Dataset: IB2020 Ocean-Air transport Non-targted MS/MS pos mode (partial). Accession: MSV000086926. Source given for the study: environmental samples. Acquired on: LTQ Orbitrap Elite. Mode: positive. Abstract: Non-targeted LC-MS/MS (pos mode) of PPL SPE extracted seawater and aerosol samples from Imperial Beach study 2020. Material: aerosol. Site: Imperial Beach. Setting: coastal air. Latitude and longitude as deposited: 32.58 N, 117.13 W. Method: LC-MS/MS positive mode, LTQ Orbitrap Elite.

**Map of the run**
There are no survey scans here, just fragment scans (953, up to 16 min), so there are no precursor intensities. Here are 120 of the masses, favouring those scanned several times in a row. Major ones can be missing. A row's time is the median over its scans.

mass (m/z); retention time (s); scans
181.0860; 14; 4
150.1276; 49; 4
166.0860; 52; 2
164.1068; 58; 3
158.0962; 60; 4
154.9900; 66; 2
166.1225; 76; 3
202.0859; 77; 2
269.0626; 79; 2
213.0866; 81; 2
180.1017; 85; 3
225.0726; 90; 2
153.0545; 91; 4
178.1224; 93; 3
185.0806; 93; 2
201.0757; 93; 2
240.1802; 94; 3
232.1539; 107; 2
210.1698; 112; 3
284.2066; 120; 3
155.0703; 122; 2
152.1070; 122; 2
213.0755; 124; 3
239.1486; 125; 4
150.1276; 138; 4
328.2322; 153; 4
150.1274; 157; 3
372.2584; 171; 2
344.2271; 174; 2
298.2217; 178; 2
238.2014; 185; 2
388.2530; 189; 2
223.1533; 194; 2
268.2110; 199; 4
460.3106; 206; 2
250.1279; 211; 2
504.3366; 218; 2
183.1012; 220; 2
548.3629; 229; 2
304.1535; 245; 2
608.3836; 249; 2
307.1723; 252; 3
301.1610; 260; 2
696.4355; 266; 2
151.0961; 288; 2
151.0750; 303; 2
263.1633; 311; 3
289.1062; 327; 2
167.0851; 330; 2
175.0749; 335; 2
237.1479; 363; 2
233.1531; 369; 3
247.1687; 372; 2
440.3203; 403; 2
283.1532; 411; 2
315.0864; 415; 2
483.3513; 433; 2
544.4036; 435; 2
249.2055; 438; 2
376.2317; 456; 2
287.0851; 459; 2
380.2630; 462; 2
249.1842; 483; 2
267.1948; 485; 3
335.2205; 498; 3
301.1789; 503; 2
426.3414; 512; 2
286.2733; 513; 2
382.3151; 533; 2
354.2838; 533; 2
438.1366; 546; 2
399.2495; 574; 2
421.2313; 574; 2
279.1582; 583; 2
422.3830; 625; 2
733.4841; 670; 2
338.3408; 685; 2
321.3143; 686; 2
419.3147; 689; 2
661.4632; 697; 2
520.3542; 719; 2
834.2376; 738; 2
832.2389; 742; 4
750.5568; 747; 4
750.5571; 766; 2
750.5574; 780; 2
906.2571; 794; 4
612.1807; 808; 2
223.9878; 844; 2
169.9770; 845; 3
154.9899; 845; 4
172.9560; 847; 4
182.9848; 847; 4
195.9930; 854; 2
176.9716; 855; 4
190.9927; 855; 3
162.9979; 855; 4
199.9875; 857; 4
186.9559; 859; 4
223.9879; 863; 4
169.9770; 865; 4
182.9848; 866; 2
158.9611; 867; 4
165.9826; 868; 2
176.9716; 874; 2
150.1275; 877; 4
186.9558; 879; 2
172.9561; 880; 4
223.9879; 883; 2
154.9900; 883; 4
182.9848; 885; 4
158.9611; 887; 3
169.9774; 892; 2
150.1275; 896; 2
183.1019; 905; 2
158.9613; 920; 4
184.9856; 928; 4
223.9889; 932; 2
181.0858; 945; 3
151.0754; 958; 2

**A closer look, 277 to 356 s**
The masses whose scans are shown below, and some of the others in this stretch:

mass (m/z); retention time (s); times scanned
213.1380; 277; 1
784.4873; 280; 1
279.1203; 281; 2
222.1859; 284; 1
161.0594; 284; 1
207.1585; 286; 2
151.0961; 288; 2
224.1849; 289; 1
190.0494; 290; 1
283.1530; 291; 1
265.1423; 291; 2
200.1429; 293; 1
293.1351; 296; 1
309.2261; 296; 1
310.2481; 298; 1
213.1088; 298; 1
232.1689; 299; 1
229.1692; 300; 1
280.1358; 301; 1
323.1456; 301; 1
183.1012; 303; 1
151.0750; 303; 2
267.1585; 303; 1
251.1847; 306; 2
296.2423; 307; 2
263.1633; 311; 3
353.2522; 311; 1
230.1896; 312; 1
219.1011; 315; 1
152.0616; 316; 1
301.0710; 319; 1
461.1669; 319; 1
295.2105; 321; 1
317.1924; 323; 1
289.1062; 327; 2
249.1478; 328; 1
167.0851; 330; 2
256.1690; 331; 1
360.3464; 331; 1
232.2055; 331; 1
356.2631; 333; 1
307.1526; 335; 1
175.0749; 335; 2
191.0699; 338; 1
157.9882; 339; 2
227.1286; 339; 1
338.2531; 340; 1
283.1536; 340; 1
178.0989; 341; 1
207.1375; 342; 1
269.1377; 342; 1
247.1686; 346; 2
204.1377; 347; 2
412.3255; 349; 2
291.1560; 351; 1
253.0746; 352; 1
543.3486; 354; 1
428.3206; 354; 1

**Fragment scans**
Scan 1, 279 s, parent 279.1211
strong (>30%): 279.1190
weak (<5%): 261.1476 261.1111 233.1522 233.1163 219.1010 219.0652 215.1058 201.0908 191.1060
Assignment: Neutral losses: H2O to 261.1111, CH2O2 to 233.1163, C2H4O2 to 219.1010, CH2O2 + H2O to 215.1058. No formula scored well. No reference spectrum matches.

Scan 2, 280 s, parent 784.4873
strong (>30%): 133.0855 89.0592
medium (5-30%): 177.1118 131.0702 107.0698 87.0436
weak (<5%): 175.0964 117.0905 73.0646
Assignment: Assigned product ions: 177.1118 C8H17O4+, 133.0855 C6H13O3+, 89.0592 C4H9O2+, 87.0436 C4H7O2+. [M+NH4]+ of C34H70O18, probably HO-PEG17-OH, OCCOCCOCCOCCOCCOCCOCCOCCOCCOCCOCCOCCOCCOCCOCCOCCOCCO. Confidence 0.87. Likely class: Organooxygen compounds.
Structure candidates for C34H70O18 [M+NH4]+, most likely first:
HO-PEG17-OH, OCCOCCOCCOCCOCCOCCOCCOCCOCCOCCOCCOCCOCCOCCOCCOCCOCCO: 87%
other: 13%

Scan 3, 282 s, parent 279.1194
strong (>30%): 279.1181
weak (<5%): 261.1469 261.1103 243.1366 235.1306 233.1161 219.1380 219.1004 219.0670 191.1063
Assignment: Neutral losses: CO2 to 235.1306. No formula scored well. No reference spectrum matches.

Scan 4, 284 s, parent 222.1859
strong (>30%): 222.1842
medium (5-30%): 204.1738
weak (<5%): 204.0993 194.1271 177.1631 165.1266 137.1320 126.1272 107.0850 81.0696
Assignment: Peaks explained: 204.1738 C14H22N+, 177.1631 C13H21+, 165.1266 C11H17O+, 137.1320 C10H17+, 126.1272 C8H16N+, 107.0850 C8H11+. Composition C14H24NO+; not identified further. Confidence 0.90.

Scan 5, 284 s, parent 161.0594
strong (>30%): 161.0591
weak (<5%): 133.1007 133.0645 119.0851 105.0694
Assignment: Assigned product ions: 133.0645 C9H9O+, 105.0694 C8H9+. Composition C10H9O2+; not identified further. Confidence 1.00.

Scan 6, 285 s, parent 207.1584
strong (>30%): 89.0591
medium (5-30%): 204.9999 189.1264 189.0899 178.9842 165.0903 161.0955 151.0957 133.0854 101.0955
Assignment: Neutral losses: C4H8 to 151.0957. Fragments: 133.0854 C6H13O3+, 89.0591 C4H9O2+. Tentatively Triethylene glycol monobutyl ether, CCCCOCCOCCOCCO (C10H22O4, [M+H]+). Confidence 0.64. Likely class: Organooxygen compounds.
Structure candidates for C10H22O4 [M+H]+, most likely first:
Triethylene glycol monobutyl ether, CCCCOCCOCCOCCO: 64%
other: 36%

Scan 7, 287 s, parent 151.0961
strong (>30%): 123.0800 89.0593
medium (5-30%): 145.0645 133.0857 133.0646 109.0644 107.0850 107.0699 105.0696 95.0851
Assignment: Fragment formulas: 133.0857 C6H13O3+, 107.0699 C4H11O3+, 89.0593 C4H9O2+. Composition C6H15O4+; not identified further. Possibly formed in the source.

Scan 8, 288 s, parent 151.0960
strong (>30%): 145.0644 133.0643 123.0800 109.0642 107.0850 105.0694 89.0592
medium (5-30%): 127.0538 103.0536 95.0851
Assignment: Composition C6H15O4+; not identified further. Possibly formed in the source.

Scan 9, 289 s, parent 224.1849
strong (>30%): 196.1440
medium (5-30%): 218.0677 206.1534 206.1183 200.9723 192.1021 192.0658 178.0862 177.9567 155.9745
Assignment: Ion formula probably C10H26NO4+. This ion alone may not settle the call.

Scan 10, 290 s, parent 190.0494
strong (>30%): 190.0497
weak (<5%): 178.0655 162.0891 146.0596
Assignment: Likely formula C10H7NO3 ([M+H]+, ion C10H8NO3+). Confidence 0.91.

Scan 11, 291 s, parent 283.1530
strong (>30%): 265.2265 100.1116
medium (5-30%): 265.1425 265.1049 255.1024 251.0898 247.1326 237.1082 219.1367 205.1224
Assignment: Neutral losses: H2O to 265.1425, 2 H2O to 247.1326, CH2O2 + H2O to 219.1367. Assigned product ions: 265.1425 C15H21O4+, 247.1326 C15H19O3+. Composition C15H23O5+; not identified further.

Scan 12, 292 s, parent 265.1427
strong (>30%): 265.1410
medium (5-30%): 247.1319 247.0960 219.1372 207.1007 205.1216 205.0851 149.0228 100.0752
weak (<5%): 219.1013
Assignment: Neutral losses: H2O to 247.1319, CH2O2 to 219.1372, C2H6O to 219.1013, C2H4O2 to 205.1216. Fragments: 247.1319 C15H19O3+, 219.1372 C14H19O2+, 205.0851 C12H13O3+. Likely formula C15H20O4 ([M+H]+, ion C15H21O4+). Confidence 0.82.

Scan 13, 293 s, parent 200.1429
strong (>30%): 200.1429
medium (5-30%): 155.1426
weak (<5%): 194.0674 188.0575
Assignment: Ion formula probably C14H18N+.

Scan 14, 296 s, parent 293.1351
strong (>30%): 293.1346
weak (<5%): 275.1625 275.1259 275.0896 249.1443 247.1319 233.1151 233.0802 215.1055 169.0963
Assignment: Neutral losses: CO2 to 249.1443, C2H4O2 to 233.1151. Ion formula probably C14H22NaO5+. This spectrum alone may not be enough to confirm it.

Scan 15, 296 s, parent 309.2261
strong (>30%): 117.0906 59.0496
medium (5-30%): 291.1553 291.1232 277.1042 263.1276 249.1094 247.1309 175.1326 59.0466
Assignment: Fragments: 175.1326 C9H19O3+, 117.0906 C6H13O2+, 59.0496 C3H7O+. Likely formula C15H32O6 ([M+H]+, ion C15H33O6+). Confidence 0.93. Likely class: Organooxygen compounds.

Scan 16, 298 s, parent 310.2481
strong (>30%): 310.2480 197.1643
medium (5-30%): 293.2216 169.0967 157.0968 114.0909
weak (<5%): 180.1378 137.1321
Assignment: Composition C17H32N3O2+; not identified further. Confidence 0.99.

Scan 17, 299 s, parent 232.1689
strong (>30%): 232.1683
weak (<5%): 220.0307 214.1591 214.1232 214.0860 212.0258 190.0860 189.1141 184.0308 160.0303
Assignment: Neutral losses: H2O to 214.1591. Composition C15H22NO+; not identified further.

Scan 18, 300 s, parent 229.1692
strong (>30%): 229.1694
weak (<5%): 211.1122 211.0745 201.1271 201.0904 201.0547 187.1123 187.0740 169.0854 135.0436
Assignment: No formula scored well. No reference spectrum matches.

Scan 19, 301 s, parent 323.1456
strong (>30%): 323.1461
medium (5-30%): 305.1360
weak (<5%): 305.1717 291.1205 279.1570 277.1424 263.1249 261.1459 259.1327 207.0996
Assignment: Neutral losses: H2O to 305.1360, C2H4O2 to 263.1249. Ion formula probably C15H24NaO6+. This scan alone may not settle the call.

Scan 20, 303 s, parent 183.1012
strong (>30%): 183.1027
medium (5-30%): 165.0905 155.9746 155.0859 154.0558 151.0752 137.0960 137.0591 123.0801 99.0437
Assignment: Neutral losses: H2O to 165.0905, CH2O2 to 137.0960, C2H6O to 137.0591, C2H4O2 to 123.0801. By mass alone: 165.0905 C10H13O2+, 151.0752 C9H11O2+, 137.0960 C9H13O+, 123.0801 C8H11O+, 99.0437 C5H7O2+. No formula scored well. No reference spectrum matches.

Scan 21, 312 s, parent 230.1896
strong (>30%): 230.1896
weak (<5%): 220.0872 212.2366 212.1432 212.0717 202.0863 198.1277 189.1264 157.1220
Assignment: Ion formula probably C16H24N+. This ion alone may not settle the call.

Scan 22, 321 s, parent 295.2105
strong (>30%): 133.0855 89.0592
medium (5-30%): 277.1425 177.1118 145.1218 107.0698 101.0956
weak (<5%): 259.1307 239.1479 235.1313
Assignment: Assigned ions: 133.0855 C6H13O3+, 101.0956 C6H13O+, 89.0592 C4H9O2+. Tentatively 2-[2-[2-[2-(2-butoxyethoxy)ethoxy]ethoxy]ethoxy]ethanol, CCCCOCCOCCOCCOCCOCCO (C14H30O6, [M+H]+). Confidence 0.68. Likely class: Organooxygen compounds.
Structure candidates for C14H30O6 [M+H]+, most likely first:
2-[2-[2-[2-(2-butoxyethoxy)ethoxy]ethoxy]ethoxy]ethanol, CCCCOCCOCCOCCOCCOCCO: 68%
other: 32%

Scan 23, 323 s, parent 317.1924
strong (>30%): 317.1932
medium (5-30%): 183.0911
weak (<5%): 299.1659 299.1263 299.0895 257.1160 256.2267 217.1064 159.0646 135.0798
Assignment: Comes out with scan 22, and the two masses fit one molecule, C14H30O6, as [M+H]+ there and [M+Na]+ here. The ion is then C14H30NaO6+.

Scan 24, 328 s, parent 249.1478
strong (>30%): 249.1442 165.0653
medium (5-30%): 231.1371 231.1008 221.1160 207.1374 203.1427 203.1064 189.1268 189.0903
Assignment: Neutral losses: H2O to 231.1371, C2H2O to 207.1374, CH2O2 to 203.1427, C2H4O2 to 189.1268. No formula scored well. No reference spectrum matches.

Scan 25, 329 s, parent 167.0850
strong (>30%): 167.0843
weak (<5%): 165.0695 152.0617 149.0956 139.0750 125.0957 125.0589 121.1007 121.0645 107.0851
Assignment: Ion formula probably C13H11+. Possibly formed in the source.

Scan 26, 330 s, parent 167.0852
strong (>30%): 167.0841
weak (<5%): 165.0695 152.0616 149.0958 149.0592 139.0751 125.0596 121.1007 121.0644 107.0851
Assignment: Ion formula probably C13H11+. Possibly formed in the source.

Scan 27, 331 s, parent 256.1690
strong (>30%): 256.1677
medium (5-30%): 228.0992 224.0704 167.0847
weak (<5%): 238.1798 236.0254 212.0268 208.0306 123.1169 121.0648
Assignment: Assigned product ions: 167.0847 C13H11+, 121.0648 C8H9O+. Ion formula probably C17H22NO+.

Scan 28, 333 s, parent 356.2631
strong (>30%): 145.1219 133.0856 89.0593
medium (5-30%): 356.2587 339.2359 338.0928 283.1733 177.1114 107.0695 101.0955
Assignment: Neutral losses: NH3 to 339.2359. Fragment formulas: 145.1219 C8H17O2+, 133.0856 C6H13O3+, 89.0593 C4H9O2+. Tentatively CCCCOCCOCCOCCOCCOCCOCCO (C16H34O7, [M+NH4]+). Confidence 0.68. Likely class: Organooxygen compounds.
Structure candidates for C16H34O7 [M+NH4]+, most likely first:
CCCCOCCOCCOCCOCCOCCOCCO: 68%
CC(C)COCCOCCOCCOCCOCCOCCO: 3%
other: 29%

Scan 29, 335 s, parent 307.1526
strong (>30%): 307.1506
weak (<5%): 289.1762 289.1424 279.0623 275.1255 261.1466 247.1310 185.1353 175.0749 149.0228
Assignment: Neutral losses: H2O to 289.1424, CH4O to 275.1255, CH2O2 to 261.1466, C2H4O2 to 247.1310. No formula scored well. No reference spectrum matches.

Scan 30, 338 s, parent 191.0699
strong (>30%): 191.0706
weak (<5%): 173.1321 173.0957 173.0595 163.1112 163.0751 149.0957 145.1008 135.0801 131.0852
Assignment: Neutral losses: H2O to 173.0595, CO to 163.0751. Fragments: 173.0595 C11H9O2+, 163.0751 C10H11O2+, 135.0801 C9H11O+. Ion formula probably C11H11O3+.

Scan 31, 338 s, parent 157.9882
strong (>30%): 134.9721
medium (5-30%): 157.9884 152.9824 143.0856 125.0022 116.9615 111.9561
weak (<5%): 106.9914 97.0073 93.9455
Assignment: Likely inorganic or metal-containing ion. Confidence 0.80.

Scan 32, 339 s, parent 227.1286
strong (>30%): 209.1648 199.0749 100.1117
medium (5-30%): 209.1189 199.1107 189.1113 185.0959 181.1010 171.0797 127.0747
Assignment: Neutral losses: H2O to 209.1189. By mass alone: 127.0747 C7H11O2+, 100.1117 C6H14N+. No formula scored well. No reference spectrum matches.

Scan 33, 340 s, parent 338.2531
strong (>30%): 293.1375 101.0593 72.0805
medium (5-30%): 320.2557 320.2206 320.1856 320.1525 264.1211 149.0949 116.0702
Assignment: By mass alone: 116.0702 C5H10NO2+, 101.0593 C5H9O2+, 72.0805 C4H10N+. No formula scored well. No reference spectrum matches.

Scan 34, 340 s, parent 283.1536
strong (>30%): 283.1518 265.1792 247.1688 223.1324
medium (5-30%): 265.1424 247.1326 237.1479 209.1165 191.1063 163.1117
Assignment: Neutral losses: H2O to 265.1424, 2 H2O to 247.1326, CH2O2 to 237.1479, C2H4O2 to 223.1324. Fragments: 265.1424 C15H21O4+, 237.1479 C14H21O3+, 223.1324 C13H19O3+, 163.1117 C11H15O+. Likely formula C15H22O5 ([M+H]+, ion C15H23O5+). Confidence 0.92.
Structure candidates for C15H22O5 [M+H]+, most likely first:
artemisinin, CC1CCC2C(C)C(=O)OC3OC4(C)CCC1C32OO4: 17%
CC1CCC2CC(=O)OC3(C)OC4(C)CCC1C23OO4: 5%
CC1COC2OC3(C)CCC4C(C)C(=O)CC1C24OO3: 3%
other: 75%

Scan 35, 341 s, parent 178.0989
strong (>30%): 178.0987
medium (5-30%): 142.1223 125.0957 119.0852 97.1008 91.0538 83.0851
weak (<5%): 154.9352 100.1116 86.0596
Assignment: Neutral losses: HCl to 142.1223. Composition C8H17ClNO+; not identified further. This scan alone may not settle the call.

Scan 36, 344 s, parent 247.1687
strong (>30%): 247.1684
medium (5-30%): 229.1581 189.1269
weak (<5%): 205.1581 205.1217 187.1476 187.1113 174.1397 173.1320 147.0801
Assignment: Fragments: 229.1581 C16H21O+, 205.1581 C14H21O+, 189.1269 C13H17O+, 147.0801 C10H11O+. Composition C16H23O2+; not identified further. Confidence 1.00.

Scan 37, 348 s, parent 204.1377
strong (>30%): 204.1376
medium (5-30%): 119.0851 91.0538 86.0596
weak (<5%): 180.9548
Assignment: Composition C13H18NO+; not identified further. Confidence 1.00.
Structure candidates for C13H19NO2 [M+H-H2O]+, most likely first:
4-(1-phenylpropan-2-ylamino)butanoic acid, CC(Cc1ccccc1)NCCCC(=O)O (in silico): 11%
other: 89%

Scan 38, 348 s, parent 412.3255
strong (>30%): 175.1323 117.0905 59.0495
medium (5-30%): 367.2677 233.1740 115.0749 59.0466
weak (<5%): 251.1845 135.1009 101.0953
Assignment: Assigned product ions: 175.1323 C9H19O3+, 117.0905 C6H13O2+, 59.0495 C3H7O+. Likely formula C20H42O7 ([M+NH4]+, ion C20H46NO7+). Confidence 0.86. Likely class: Organooxygen compounds.
Structure candidates for C20H42O7 [M+NH4]+, most likely first:
CCOC(C)COC(C)COC(C)COC(C)COC(C)COC(C)CO: 34%
CCOCC(C)OCC(C)OCC(C)OCC(C)OCC(C)OCC(C)O: 25%
other: 41%

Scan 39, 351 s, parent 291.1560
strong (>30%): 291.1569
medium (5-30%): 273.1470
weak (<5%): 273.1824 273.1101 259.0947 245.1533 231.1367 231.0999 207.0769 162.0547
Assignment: Ion formula probably C15H24NaO4+.

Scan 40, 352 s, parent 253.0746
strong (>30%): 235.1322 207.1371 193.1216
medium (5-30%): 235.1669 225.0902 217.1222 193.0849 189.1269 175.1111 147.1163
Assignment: No formula scored well. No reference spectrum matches.

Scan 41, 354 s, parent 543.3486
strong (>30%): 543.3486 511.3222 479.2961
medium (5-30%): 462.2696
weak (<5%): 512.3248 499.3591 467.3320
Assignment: Neutral losses: CH4O to 511.3222. No formula scored well. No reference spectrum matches.

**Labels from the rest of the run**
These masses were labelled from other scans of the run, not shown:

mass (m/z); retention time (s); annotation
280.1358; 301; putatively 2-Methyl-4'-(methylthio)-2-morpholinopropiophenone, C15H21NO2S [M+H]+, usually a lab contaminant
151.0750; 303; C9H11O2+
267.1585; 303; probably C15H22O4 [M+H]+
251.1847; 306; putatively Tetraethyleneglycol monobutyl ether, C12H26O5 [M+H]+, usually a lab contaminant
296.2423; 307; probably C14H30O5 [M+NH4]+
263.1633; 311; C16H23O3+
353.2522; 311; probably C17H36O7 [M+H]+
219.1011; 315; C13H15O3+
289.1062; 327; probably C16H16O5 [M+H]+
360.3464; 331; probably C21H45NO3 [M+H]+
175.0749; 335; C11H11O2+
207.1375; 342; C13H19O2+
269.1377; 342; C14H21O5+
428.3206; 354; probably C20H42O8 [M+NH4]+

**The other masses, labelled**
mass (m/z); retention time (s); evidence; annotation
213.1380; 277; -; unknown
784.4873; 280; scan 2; likely HO-PEG17-OH, C34H70O18 [M+NH4]+, usually a lab contaminant
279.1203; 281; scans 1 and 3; unknown
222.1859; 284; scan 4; C14H24NO+
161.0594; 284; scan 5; C10H9O2+
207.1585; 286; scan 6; tentatively Triethylene glycol monobutyl ether, C10H22O4 [M+H]+, usually a lab contaminant
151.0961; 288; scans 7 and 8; probably C6H15O4+
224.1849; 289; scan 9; tentatively C10H26NO4+
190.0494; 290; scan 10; probably C10H7NO3 [M+H]+
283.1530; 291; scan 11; probably C15H23O5+
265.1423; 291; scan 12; probably C15H20O4 [M+H]+
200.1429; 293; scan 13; tentatively C14H18N+
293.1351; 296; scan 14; tentatively C14H22NaO5+
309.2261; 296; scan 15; probably C15H32O6 [M+H]+
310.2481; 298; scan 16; C17H32N3O2+
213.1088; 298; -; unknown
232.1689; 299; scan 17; probably C15H22NO+
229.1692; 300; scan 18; unknown
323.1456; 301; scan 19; tentatively C15H24NaO6+
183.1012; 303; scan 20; unknown
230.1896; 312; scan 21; tentatively C16H24N+
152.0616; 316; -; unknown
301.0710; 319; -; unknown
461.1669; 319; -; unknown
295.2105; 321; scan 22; tentatively 2-[2-[2-[2-(2-butoxyethoxy)ethoxy]ethoxy]ethoxy]ethanol, C14H30O6 [M+H]+, usually a lab contaminant
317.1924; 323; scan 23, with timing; probably [M+Na]+ of the molecule that gives 295.2105 (C14H30O6), usually a lab contaminant
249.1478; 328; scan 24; unknown
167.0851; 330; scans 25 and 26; tentatively C13H11+
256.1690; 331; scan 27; tentatively C17H22NO+
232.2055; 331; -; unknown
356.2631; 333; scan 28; tentatively CCCCOCCOCCOCCOCCOCCOCCO, C16H34O7 [M+NH4]+, usually a lab contaminant
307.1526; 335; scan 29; unknown
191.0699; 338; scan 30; tentatively C11H11O3+
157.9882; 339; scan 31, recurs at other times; probably an inorganic or metal-containing ion (perhaps background, or a peak's tail)
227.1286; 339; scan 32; unknown
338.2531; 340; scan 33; unknown
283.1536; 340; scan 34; probably C15H22O5 [M+H]+
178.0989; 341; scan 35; probably C8H17ClNO+
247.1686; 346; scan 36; C16H23O2+
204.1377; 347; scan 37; C13H18NO+
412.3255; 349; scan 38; probably C20H42O7 [M+NH4]+
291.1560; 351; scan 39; tentatively C15H24NaO4+
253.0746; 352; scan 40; unknown
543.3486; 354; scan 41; unknown

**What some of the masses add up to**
- At 321 s, 2 masses probably come from one molecule, tentatively 2-[2-[2-[2-(2-butoxyethoxy)ethoxy]ethoxy]ethoxy]ethanol (C14H30O6), usually a lab contaminant: 295.2105 [M+H]+ and 317.1924 [M+Na]+.